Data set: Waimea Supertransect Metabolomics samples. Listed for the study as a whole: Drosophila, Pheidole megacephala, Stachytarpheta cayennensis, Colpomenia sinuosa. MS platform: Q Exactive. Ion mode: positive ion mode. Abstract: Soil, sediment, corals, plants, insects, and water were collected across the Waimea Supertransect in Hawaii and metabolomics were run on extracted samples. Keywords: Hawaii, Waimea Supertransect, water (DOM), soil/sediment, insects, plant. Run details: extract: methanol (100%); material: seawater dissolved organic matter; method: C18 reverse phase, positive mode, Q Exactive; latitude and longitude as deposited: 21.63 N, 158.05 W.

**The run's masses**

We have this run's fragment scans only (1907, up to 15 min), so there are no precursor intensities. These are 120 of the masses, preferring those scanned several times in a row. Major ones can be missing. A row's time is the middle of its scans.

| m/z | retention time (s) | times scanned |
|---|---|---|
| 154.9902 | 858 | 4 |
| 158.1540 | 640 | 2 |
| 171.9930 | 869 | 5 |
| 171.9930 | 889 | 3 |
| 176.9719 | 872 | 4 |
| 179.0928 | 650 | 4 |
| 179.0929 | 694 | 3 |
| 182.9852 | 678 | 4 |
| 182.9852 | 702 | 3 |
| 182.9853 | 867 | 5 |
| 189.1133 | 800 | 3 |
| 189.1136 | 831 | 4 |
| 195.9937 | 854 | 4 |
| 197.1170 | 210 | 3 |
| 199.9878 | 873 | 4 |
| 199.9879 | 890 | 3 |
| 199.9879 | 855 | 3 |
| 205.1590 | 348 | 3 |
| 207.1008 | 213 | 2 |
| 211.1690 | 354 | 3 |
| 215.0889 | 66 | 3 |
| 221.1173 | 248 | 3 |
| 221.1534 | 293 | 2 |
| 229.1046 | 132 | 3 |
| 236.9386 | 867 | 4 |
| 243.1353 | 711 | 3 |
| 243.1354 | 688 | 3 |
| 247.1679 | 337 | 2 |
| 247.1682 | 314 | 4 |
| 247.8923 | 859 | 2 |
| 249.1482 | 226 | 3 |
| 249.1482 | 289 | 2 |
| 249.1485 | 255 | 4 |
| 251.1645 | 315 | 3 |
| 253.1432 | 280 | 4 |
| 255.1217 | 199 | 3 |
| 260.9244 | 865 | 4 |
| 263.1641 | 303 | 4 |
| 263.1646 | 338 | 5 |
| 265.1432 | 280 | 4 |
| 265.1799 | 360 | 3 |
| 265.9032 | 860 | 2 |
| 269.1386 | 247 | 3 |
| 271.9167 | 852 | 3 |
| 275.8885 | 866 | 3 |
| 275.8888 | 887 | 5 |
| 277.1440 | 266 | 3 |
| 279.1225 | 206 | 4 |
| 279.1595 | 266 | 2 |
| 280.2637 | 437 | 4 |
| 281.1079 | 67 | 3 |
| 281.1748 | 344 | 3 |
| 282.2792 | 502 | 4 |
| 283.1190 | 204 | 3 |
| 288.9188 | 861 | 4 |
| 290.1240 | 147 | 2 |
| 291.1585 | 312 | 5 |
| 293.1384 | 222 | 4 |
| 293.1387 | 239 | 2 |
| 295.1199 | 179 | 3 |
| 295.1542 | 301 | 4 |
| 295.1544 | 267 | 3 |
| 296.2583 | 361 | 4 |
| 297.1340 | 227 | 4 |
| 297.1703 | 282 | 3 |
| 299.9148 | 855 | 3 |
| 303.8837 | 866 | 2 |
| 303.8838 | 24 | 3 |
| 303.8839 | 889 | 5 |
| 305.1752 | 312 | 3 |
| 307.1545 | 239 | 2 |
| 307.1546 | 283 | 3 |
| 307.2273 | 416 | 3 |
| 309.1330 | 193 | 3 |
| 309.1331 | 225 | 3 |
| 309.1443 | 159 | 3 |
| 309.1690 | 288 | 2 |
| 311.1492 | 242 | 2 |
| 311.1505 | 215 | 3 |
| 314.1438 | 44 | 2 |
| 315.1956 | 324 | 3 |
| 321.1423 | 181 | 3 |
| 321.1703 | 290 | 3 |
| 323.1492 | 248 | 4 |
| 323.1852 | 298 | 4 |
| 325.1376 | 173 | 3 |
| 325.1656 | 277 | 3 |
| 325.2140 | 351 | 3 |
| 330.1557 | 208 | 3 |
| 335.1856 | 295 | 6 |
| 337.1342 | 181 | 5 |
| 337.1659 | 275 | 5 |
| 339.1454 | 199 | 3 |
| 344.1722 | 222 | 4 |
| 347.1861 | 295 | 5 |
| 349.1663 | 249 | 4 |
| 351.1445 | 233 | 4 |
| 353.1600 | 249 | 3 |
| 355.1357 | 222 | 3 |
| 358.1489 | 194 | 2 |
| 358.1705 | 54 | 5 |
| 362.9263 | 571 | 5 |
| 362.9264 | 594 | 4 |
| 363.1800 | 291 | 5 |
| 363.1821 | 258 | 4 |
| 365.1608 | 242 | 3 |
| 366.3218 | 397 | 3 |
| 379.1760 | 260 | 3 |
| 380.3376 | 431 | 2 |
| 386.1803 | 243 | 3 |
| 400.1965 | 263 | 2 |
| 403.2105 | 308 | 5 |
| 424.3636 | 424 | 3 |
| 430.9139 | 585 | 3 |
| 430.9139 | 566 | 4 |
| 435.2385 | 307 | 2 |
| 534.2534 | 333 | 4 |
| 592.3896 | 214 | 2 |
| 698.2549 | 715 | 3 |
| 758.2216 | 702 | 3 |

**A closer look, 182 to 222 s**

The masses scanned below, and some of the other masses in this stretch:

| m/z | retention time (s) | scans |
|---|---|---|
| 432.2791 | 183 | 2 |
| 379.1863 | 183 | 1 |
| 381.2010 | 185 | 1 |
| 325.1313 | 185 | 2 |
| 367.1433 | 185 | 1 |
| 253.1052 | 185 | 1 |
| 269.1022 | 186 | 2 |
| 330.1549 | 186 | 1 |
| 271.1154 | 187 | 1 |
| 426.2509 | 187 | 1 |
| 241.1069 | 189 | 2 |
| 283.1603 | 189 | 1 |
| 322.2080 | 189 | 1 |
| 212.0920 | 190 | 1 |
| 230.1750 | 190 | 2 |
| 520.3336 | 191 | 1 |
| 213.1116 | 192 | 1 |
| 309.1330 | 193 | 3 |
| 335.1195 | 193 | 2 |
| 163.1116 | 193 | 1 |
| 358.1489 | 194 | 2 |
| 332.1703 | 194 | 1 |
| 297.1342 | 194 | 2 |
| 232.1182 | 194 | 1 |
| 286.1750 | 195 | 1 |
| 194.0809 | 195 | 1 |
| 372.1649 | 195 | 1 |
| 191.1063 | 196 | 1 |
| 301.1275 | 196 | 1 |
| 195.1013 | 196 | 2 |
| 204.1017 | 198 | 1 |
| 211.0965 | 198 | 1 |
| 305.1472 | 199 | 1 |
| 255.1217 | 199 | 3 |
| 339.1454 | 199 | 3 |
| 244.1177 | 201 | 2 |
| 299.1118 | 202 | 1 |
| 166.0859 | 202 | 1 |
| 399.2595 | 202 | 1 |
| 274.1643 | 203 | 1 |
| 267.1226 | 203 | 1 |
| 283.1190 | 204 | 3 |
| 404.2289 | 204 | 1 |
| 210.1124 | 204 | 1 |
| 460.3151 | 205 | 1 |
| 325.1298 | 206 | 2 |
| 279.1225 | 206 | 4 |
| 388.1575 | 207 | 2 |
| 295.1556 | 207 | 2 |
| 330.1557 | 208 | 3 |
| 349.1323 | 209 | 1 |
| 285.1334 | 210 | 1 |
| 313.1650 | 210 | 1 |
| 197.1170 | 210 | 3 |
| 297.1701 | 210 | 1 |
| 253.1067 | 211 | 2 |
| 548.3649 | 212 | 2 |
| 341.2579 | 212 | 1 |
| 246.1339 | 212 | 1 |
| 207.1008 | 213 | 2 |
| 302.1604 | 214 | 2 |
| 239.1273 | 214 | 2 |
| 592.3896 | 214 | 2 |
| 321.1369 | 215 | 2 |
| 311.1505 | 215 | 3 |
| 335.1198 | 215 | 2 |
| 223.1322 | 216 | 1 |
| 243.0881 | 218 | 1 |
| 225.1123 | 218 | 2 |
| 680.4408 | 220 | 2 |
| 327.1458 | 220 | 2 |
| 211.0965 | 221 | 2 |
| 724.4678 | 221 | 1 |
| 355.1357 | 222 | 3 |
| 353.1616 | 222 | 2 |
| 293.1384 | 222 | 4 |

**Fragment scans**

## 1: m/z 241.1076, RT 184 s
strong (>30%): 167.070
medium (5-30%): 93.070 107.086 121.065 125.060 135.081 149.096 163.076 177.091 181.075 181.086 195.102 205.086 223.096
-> The ion is C12H17O5+.
Peak assignments:
m/z 205.086 C12H13O3+ (loss of 2 H2O)
m/z 195.102 C11H15O3+ (loss of CH2O2)
m/z 181.086 C10H13O3+ (loss of C2H4O2)
m/z 177.091 C11H13O2+ (loss of CH2O2 + H2O)
m/z 167.070 C9H11O3+ (loss of C3H6O2)
m/z 163.076 C10H11O2+ (loss of C2H6O3)
m/z 149.096 C10H13O+ (loss of C2H4O4)
m/z 135.081 C9H11O+
m/z 125.060 C7H9O2+
m/z 121.065 C8H9O+
m/z 107.086 C8H11+
m/z 93.070 C7H9+

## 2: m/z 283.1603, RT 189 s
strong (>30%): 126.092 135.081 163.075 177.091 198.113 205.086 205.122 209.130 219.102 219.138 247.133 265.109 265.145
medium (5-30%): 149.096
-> Low-mass fragments fit 126.092 C7H12NO+.

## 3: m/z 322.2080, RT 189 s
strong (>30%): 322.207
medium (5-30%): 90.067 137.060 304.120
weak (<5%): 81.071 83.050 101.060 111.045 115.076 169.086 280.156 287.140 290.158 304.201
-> Low-mass fragments fit 115.076 C6H11O2+, 111.045 C6H7O2+, 101.060 C5H9O2+, 83.050 C5H7O+, 81.071 C6H9+.

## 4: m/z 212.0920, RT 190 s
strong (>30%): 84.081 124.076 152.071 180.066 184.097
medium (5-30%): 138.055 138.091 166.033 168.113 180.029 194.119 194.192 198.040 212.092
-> The ion is C10H14NO4+.
Peak assignments:
m/z 212.092 precursor
m/z 184.097 C9H14NO3+ (loss of CO)
m/z 180.066 C9H10NO3+ (loss of CH4O)
m/z 152.071 C8H10NO2+ (loss of C2H4O2)
m/z 138.091 C8H12NO+ (loss of C2H2O3)
m/z 138.055 C7H8NO2+ (loss of C3H6O2)
m/z 124.076 C7H10NO+ (loss of C3H4O3)
m/z 84.081 C5H10N+

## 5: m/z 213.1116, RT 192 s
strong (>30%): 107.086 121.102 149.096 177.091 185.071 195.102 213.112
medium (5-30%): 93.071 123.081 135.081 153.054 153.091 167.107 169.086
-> Likely formula C11H16O4 ([M+H]+, ion C11H17O4+).
Peak assignments:
m/z 213.112 precursor
m/z 195.102 C11H15O3+ (loss of H2O)
m/z 177.091 C11H13O2+ (loss of 2 H2O)
m/z 169.086 C9H13O3+ (loss of C2H4O)
m/z 167.107 C10H15O2+ (loss of CH2O2)
m/z 153.091 C9H13O2+ (loss of C2H4O2)
m/z 153.054 C8H9O3+ (loss of C3H8O)
m/z 149.096 C10H13O+ (loss of CH2O2 + H2O)
m/z 135.081 C9H11O+ (loss of C2H6O3)
m/z 123.081 C8H11O+ (loss of C3H6O3)
m/z 121.102 C9H13+ (loss of C2H4O4)
m/z 107.086 C8H11+
m/z 93.071 C7H9+

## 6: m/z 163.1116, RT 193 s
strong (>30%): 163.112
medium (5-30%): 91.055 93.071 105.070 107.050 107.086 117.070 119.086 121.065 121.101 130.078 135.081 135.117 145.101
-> The ion is C11H15O+.
Peak assignments:
m/z 163.112 precursor
m/z 145.101 C11H13+ (loss of H2O)
m/z 135.117 C10H15+ (loss of CO)
m/z 135.081 C9H11O+ (loss of C2H4)
m/z 130.078 C10H10+•
m/z 121.101 C9H13+ (loss of C2H2O)
m/z 121.065 C8H9O+ (loss of C3H6)
m/z 119.086 C9H11+ (loss of C2H4O)
m/z 117.070 C9H9+ (loss of C2H6O)
m/z 107.086 C8H11+ (loss of C3H4O)
m/z 107.050 C7H7O+ (loss of C4H8)
m/z 105.070 C8H9+ (loss of C3H6O)
m/z 93.071 C7H9+ (loss of C4H6O)
m/z 91.055 C7H7+ (loss of C4H8O)

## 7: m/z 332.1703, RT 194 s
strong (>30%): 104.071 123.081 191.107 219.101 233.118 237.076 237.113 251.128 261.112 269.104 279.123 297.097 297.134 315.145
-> The ion is C15H26NO7+.
Peak assignments:
m/z 315.145 C15H23O7+ (loss of NH3)
m/z 297.134 C15H21O6+ (loss of H2O + NH3)
m/z 279.123 C15H19O5+ (loss of 2 H2O + NH3)
m/z 269.104 C13H17O6+
m/z 251.128 C14H19O4+
m/z 237.113 C13H17O4+
m/z 237.076 C12H13O5+
m/z 233.118 C14H17O3+
m/z 191.107 C12H15O2+
m/z 123.081 C8H11O+

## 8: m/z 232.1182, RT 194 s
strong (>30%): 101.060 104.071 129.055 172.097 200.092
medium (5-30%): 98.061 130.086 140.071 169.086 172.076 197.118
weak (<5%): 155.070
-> Likely formula C10H17NO5 ([M+H]+, ion C10H18NO5+). Class: Carboxylic acids and derivatives.
Peak assignments:
m/z 200.092 C9H14NO4+ (loss of CH4O)
m/z 172.097 C8H14NO3+ (loss of C2H4O2)
m/z 169.086 C9H13O3+ (loss of CH5NO2)
m/z 155.070 C8H11O3+ (loss of C2H7NO2)
m/z 140.071 C7H10NO2+ (loss of C3H8O3)
m/z 130.086 C6H12NO2+
m/z 129.055 C6H9O3+
m/z 104.071 C4H10NO2+
m/z 101.060 C5H9O2+
m/z 98.061 C5H8NO+
Structure candidates for C10H17NO5 [M+H]+, most likely first:
5-(3-carboxypropylamino)-3-methyl-5-oxopentanoic acid, CC(CC(=O)O)CC(=O)NCCCC(=O)O: 0.19
none of these: 0.81

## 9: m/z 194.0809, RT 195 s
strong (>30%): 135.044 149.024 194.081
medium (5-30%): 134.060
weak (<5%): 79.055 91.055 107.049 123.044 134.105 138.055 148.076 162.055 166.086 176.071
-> The ion is C10H12NO3+.
Peak assignments:
m/z 194.081 precursor
m/z 176.071 C10H10NO2+ (loss of H2O)
m/z 166.086 C9H12NO2+ (loss of CO)
m/z 162.055 C9H8NO2+ (loss of CH4O)
m/z 149.024 C8H5O3+ (loss of C2H7N)
m/z 148.076 C9H10NO+ (loss of CH2O2)
m/z 138.055 C7H8NO2+ (loss of C3H4O)
m/z 135.044 C8H7O2+ (loss of C2H5NO)
m/z 134.060 C8H8NO+ (loss of C2H4O2)
m/z 123.044 C7H7O2+ (loss of C3H5NO)
m/z 107.049 C7H7O+ (loss of C3H5NO2)
m/z 91.055 C7H7+
m/z 79.055 C6H7+
Structure candidates for C10H11NO3 [M+H]+, most likely first:
N-acetyl-alpha-phenylglycine, CC(=O)NC(C(=O)O)c1ccccc1: 0.20
N-[(E)-2-(2,5-dihydroxyphenyl)ethenyl]-N-methylformamide, CN(C=O)C=Cc1cc(O)ccc1O: 0.10
Phenylacetylglycine, O=C(O)CNC(=O)Cc1ccccc1: 0.05
none of these: 0.65

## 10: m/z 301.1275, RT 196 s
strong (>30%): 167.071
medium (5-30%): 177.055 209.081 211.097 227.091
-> Ion formula probably C14H21O7+.
Peak assignments:
m/z 211.097 C11H15O4+ (loss of C3H6O3)
m/z 209.081 C11H13O4+ (loss of C3H8O3)
m/z 167.071 C9H11O3+
Structure candidates for C14H20O7 [M+H]+, most likely first:
COc1cc(CCC(=O)OCC(O)CO)cc(OC)c1O (in silico): 0.11
none of these: 0.89

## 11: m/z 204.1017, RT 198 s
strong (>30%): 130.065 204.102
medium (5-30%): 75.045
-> The ion is C12H14NO2+.
Peak assignments:
m/z 204.102 precursor
m/z 130.065 C9H8N+ (loss of C3H6O2)
m/z 75.045 C3H7O2+

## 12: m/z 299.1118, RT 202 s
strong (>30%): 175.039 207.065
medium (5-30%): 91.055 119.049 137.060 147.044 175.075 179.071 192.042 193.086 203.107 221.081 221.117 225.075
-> Likely formula C14H18O7 ([M+H]+, ion C14H19O7+).
Peak assignments:
m/z 221.081 C12H13O4+ (loss of C2H6O3)
m/z 207.065 C11H11O4+ (loss of C3H8O3)
m/z 203.107 C13H15O2+ (loss of CH4O5)
m/z 193.086 C11H13O3+
m/z 179.071 C10H11O3+
m/z 147.044 C9H7O2+
m/z 137.060 C8H9O2+
m/z 119.049 C8H7O+
m/z 91.055 C7H7+
Structure candidates for C14H18O7 [M+H]+, most likely first:
COc1cc(C=CC(=O)OC(CO)CO)cc(OC)c1O: 0.09
COc1cc(C=CC(=O)OCC(O)CO)cc(OC)c1O (in silico): 0.03
none of these: 0.88

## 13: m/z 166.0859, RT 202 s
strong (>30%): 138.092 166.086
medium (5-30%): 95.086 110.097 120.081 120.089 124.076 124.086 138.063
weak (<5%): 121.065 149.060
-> The ion is C9H12NO2+.
Peak assignments:
m/z 166.086 precursor
m/z 149.060 C9H9O2+ (loss of NH3)
m/z 138.092 C8H12NO+ (loss of CO)
m/z 124.076 C7H10NO+ (loss of C2H2O)
m/z 121.065 C8H9O+ (loss of CH3NO)
m/z 120.081 C8H10N+ (loss of CH2O2)
m/z 110.097 C7H12N+ (loss of C2O2)
m/z 95.086 C7H11+ (loss of C2HNO2)

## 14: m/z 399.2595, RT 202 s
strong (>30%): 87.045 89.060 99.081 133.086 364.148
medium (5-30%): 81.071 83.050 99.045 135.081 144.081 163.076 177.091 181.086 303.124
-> Low-mass fragments fit 144.081 C10H10N+, 133.086 C6H13O3+, 99.081 C6H11O+, 99.045 C5H7O2+, 89.060 C4H9O2+, 87.045 C4H7O2+, 83.050 C5H7O+, 81.071 C6H9+.

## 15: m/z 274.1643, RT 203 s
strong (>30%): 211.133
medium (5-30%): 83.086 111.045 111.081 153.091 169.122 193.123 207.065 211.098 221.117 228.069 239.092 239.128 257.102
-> Likely formula C13H20O5 ([M+NH4]+, ion C13H24NO5+).
Peak assignments:
m/z 239.128 C13H19O4+ (loss of H2O + NH3)
m/z 211.133 C12H19O3+ (loss of CH5NO2)
m/z 211.098 C11H15O4+
m/z 193.123 C12H17O2+
m/z 169.122 C10H17O2+
m/z 153.091 C9H13O2+
m/z 111.081 C7H11O+
m/z 111.045 C6H7O2+
m/z 83.086 C6H11+

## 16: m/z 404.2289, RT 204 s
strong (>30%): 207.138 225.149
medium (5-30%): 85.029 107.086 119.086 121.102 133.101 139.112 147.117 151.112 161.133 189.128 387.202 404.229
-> Likely formula C19H30O8 ([M+NH4]+, ion C19H34NO8+).
Peak assignments:
m/z 404.229 precursor
m/z 387.202 C19H31O8+ (loss of NH3)
m/z 225.149 C13H21O3+
m/z 207.138 C13H19O2+
m/z 189.128 C13H17O+
m/z 161.133 C12H17+
m/z 151.112 C10H15O+
m/z 147.117 C11H15+
m/z 139.112 C9H15O+
m/z 133.101 C10H13+
m/z 121.102 C9H13+
m/z 119.086 C9H11+
m/z 107.086 C8H11+
m/z 85.029 C4H5O2+

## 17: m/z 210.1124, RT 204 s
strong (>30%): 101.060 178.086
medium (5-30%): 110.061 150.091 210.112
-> Likely formula C11H15NO3 ([M+H]+, ion C11H16NO3+).
Peak assignments:
m/z 210.112 precursor
m/z 178.086 C10H12NO2+ (loss of CH4O)
m/z 150.091 C9H12NO+ (loss of C2H4O2)
m/z 110.061 C6H8NO+
m/z 101.060 C5H9O2+

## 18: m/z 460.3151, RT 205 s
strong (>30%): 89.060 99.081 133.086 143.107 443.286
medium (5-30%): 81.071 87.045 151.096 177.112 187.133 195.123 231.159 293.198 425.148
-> Low-mass fragments fit 99.081 C6H11O+, 89.060 C4H9O2+, 87.045 C4H7O2+, 81.071 C6H9+.

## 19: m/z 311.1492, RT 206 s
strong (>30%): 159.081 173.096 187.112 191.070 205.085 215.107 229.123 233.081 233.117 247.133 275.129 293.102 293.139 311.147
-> Likely formula C16H22O6 ([M+H]+, ion C16H23O6+). A better scan would help confirm this.
Peak assignments:
m/z 293.139 C16H21O5+ (loss of H2O)
m/z 275.129 C16H19O4+ (loss of 2 H2O)
m/z 233.117 C14H17O3+ (loss of C2H6O3)
m/z 233.081 C13H13O4+
m/z 229.123 C15H17O2+
m/z 215.107 C14H15O2+
m/z 191.070 C11H11O3+
m/z 187.112 C13H15O+
m/z 173.096 C12H13O+
m/z 159.081 C11H11O+

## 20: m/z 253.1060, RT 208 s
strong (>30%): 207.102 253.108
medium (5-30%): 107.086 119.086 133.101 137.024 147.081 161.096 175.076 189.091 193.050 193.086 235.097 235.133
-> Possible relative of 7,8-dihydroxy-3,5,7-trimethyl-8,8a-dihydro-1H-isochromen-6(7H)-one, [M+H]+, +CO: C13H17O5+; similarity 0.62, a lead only. Formula candidates: C13H17O5+ 0.85. Top candidate: [M+H]+ of C13H16O5. Assuming C13H17O5+: assigned ions: 235.097 C13H15O4+, 207.102 C12H15O3+, 193.050 C10H9O4+, 189.091 C12H13O2+, 175.076 C11H11O2+, 161.096 C11H13O+, 147.081 C10H11O+, 137.024 C7H5O3+, 133.101 C10H13+, 119.086 C9H11+, 107.086 C8H11+. Losses from the precursor: H2O to 235.097, CH2O2 to 207.102, C2H4O2 to 193.086, CH2O2 + H2O to 189.091.

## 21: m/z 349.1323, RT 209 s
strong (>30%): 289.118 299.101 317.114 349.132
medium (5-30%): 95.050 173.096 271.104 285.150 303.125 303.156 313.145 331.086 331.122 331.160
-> Losses from the precursor: H2O to 331.122. Low-mass fragments fit 95.050 C6H7O+.

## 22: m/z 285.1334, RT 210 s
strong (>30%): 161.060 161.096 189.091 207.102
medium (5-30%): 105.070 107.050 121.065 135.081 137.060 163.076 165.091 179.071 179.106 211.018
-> Ion formula probably C14H21O6+.
Peak assignments:
m/z 207.102 C12H15O3+ (loss of C2H6O3)
m/z 189.091 C12H13O2+
m/z 179.071 C10H11O3+
m/z 165.091 C10H13O2+
m/z 163.076 C10H11O2+
m/z 161.096 C11H13O+
m/z 137.060 C8H9O2+
m/z 135.081 C9H11O+
m/z 121.065 C8H9O+
m/z 107.050 C7H7O+
m/z 105.070 C8H9+

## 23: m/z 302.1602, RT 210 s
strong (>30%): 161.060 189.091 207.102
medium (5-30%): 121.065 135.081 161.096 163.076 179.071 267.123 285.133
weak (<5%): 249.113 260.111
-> Likely formula C14H20O6 ([M+NH4]+, ion C14H24NO6+).
Peak assignments:
m/z 267.123 C14H19O5+ (loss of H2O + NH3)
m/z 249.113 C14H17O4+ (loss of 2 H2O + NH3)
m/z 207.102 C12H15O3+
m/z 189.091 C12H13O2+
m/z 163.076 C10H11O2+
m/z 161.096 C11H13O+
m/z 161.060 C10H9O2+
m/z 135.081 C9H11O+
m/z 121.065 C8H9O+

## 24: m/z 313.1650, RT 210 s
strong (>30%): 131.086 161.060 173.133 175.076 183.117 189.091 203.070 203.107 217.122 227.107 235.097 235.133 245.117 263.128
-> Likely formula C16H24O6 ([M+H]+, ion C16H25O6+).
Peak assignments:
m/z 263.128 C15H19O4+
m/z 245.117 C15H17O3+
m/z 235.097 C13H15O4+
m/z 227.107 C15H15O2+
m/z 217.122 C14H17O2+
m/z 203.107 C13H15O2+
m/z 183.117 C14H15+
m/z 173.133 C13H17+
m/z 161.060 C10H9O2+
m/z 131.086 C10H11+

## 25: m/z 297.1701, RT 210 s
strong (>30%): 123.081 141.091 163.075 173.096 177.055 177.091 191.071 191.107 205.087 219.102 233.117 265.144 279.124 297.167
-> The ion is C16H25O5+.
Peak assignments:
m/z 265.144 C15H21O4+ (loss of CH4O)
m/z 233.117 C14H17O3+
m/z 219.102 C13H15O3+
m/z 191.107 C12H15O2+
m/z 177.091 C11H13O2+
m/z 163.075 C10H11O2+
m/z 141.091 C8H13O2+
m/z 123.081 C8H11O+

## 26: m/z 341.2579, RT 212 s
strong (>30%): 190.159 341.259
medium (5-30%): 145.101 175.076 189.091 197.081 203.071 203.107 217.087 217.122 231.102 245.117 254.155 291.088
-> Unknown.

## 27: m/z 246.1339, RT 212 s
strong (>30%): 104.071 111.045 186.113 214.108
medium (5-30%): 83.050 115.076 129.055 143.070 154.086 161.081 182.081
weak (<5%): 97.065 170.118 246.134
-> Likely formula C11H19NO5 ([M+H]+, ion C11H20NO5+).
Peak assignments:
m/z 246.134 precursor
m/z 214.108 C10H16NO4+ (loss of CH4O)
m/z 186.113 C9H16NO3+ (loss of C2H4O2)
m/z 182.081 C9H12NO3+
m/z 170.118 C9H16NO2+ (loss of C2H4O3)
m/z 161.081 C7H13O4+ (loss of C4H7NO)
m/z 154.086 C8H12NO2+ (loss of C3H8O3)
m/z 143.070 C7H11O3+
m/z 129.055 C6H9O3+
m/z 115.076 C6H11O2+
m/z 111.045 C6H7O2+
m/z 104.071 C4H10NO2+
m/z 97.065 C6H9O+
m/z 83.050 C5H7O+

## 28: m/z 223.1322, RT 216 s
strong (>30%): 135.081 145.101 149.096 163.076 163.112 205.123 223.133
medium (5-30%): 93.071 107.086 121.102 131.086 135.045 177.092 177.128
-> The ion is C13H19O3+.
Peak assignments:
m/z 223.133 precursor
m/z 205.123 C13H17O2+ (loss of H2O)
m/z 177.128 C12H17O+ (loss of CH2O2)
m/z 177.092 C11H13O2+ (loss of C2H6O)
m/z 163.112 C11H15O+ (loss of C2H4O2)
m/z 163.076 C10H11O2+ (loss of C3H8O)
m/z 149.096 C10H13O+ (loss of C3H6O2)
m/z 145.101 C11H13+ (loss of C2H6O3)
m/z 135.081 C9H11O+ (loss of C4H8O2)
m/z 135.045 C8H7O2+ (loss of C5H12O)
m/z 131.086 C10H11+ (loss of C3H8O3)
m/z 121.102 C9H13+
m/z 107.086 C8H11+
m/z 93.071 C7H9+

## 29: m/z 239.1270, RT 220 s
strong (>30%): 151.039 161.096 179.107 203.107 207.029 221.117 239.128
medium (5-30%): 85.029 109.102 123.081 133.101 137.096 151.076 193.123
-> Likely formula C13H18O4 ([M+H]+, ion C13H19O4+).
Peak assignments:
m/z 239.128 precursor
m/z 221.117 C13H17O3+ (loss of H2O)
m/z 203.107 C13H15O2+ (loss of 2 H2O)
m/z 193.123 C12H17O2+ (loss of CH2O2)
m/z 179.107 C11H15O2+ (loss of C2H4O2)
m/z 161.096 C11H13O+ (loss of C2H6O3)
m/z 151.076 C9H11O2+ (loss of C4H8O2)
m/z 151.039 C8H7O3+ (loss of C5H12O)
m/z 137.096 C9H13O+
m/z 133.101 C10H13+
m/z 123.081 C8H11O+
m/z 109.102 C8H13+
m/z 85.029 C4H5O2+

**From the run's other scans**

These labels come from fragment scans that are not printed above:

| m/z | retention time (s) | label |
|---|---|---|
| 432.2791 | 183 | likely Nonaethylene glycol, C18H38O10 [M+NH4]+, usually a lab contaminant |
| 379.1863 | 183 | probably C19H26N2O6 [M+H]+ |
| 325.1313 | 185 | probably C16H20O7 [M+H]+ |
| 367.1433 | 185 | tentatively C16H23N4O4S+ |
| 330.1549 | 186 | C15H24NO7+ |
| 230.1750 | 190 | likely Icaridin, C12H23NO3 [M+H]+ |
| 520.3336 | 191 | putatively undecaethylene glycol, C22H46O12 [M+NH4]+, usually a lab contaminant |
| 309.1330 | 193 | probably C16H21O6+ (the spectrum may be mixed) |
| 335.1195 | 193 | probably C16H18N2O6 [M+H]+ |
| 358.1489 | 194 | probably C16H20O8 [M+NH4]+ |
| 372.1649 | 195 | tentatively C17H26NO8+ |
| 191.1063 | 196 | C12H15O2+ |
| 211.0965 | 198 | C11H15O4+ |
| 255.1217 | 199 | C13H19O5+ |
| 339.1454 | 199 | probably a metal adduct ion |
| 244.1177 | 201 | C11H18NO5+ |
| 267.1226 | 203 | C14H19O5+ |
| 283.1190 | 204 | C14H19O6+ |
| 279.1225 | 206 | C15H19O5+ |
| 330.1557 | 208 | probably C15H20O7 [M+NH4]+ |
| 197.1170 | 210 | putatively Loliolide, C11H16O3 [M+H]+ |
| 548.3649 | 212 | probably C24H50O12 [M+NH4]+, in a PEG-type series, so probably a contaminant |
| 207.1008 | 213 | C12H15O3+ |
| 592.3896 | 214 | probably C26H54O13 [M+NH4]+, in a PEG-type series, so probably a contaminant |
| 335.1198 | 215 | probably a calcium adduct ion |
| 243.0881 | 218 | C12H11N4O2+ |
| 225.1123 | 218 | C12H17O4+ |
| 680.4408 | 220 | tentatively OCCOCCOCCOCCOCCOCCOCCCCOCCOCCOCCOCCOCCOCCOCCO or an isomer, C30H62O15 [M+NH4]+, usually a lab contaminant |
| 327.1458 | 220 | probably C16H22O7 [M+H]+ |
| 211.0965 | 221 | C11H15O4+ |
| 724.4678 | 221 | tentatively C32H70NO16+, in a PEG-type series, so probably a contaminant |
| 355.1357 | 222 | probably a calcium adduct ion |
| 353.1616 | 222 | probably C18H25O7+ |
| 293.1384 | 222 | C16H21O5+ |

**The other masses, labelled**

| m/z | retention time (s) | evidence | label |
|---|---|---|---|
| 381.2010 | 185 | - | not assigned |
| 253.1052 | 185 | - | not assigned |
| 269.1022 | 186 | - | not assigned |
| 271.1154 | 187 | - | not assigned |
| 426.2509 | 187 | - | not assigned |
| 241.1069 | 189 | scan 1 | C12H17O5+ |
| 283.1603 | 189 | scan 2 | not assigned |
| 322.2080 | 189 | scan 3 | not assigned |
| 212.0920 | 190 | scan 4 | C10H14NO4+ |
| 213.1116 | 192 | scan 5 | probably C11H16O4 [M+H]+ |
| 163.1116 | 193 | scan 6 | C11H15O+ |
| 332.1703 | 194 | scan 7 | C15H26NO7+ |
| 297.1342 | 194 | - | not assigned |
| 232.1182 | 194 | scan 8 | probably C10H17NO5 [M+H]+ |
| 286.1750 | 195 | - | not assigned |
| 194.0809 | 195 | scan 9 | C10H12NO3+ |
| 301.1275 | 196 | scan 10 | tentatively C14H21O7+ |
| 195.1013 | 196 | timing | probably [M+H-H2O]+ of the molecule that gives 213.1116 (C11H16O4) |
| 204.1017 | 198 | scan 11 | C12H14NO2+ |
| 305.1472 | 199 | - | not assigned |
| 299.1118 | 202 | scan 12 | probably C14H18O7 [M+H]+ |
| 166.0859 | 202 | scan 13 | C9H12NO2+ |
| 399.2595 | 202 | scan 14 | not assigned |
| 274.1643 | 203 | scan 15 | probably C13H20O5 [M+NH4]+ |
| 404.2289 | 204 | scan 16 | probably C19H30O8 [M+NH4]+ |
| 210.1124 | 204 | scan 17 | probably C11H15NO3 [M+H]+ |
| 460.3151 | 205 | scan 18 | not assigned |
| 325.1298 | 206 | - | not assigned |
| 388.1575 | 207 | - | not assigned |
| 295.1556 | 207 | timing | probably [M+H-H2O]+ of the molecule that gives 313.1650 (C16H24O6) |
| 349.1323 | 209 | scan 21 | not assigned |
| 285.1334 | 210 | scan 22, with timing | probably [M+H]+ of the molecule that gives 302.1604 (C14H20O6) |
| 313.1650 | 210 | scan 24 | probably C16H24O6 [M+H]+ |
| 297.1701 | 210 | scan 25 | C16H25O5+ |
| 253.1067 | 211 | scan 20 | not assigned |
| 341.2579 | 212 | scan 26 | not assigned |
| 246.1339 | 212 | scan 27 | probably C11H19NO5 [M+H]+ |
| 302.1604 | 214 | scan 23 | probably C14H20O6 [M+NH4]+ |
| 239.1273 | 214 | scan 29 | probably C13H18O4 [M+H]+, in a PEG-type series, so probably a contaminant |
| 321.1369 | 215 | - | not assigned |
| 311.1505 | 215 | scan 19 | probably C16H22O6 [M+H]+ |
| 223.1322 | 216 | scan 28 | C13H19O3+ |

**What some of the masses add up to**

- At 192 s, 2 masses probably come from one molecule, C11H16O4: 213.1116 [M+H]+ and 195.1013 [M+H-H2O]+.
- At 210 s, 2 masses probably come from one molecule, C16H24O6: 313.1650 [M+H]+ and 295.1556 [M+H-H2O]+.
- At 214 s, 2 masses probably come from one molecule, C14H20O6: 302.1604 [M+NH4]+ and 285.1334 [M+H]+.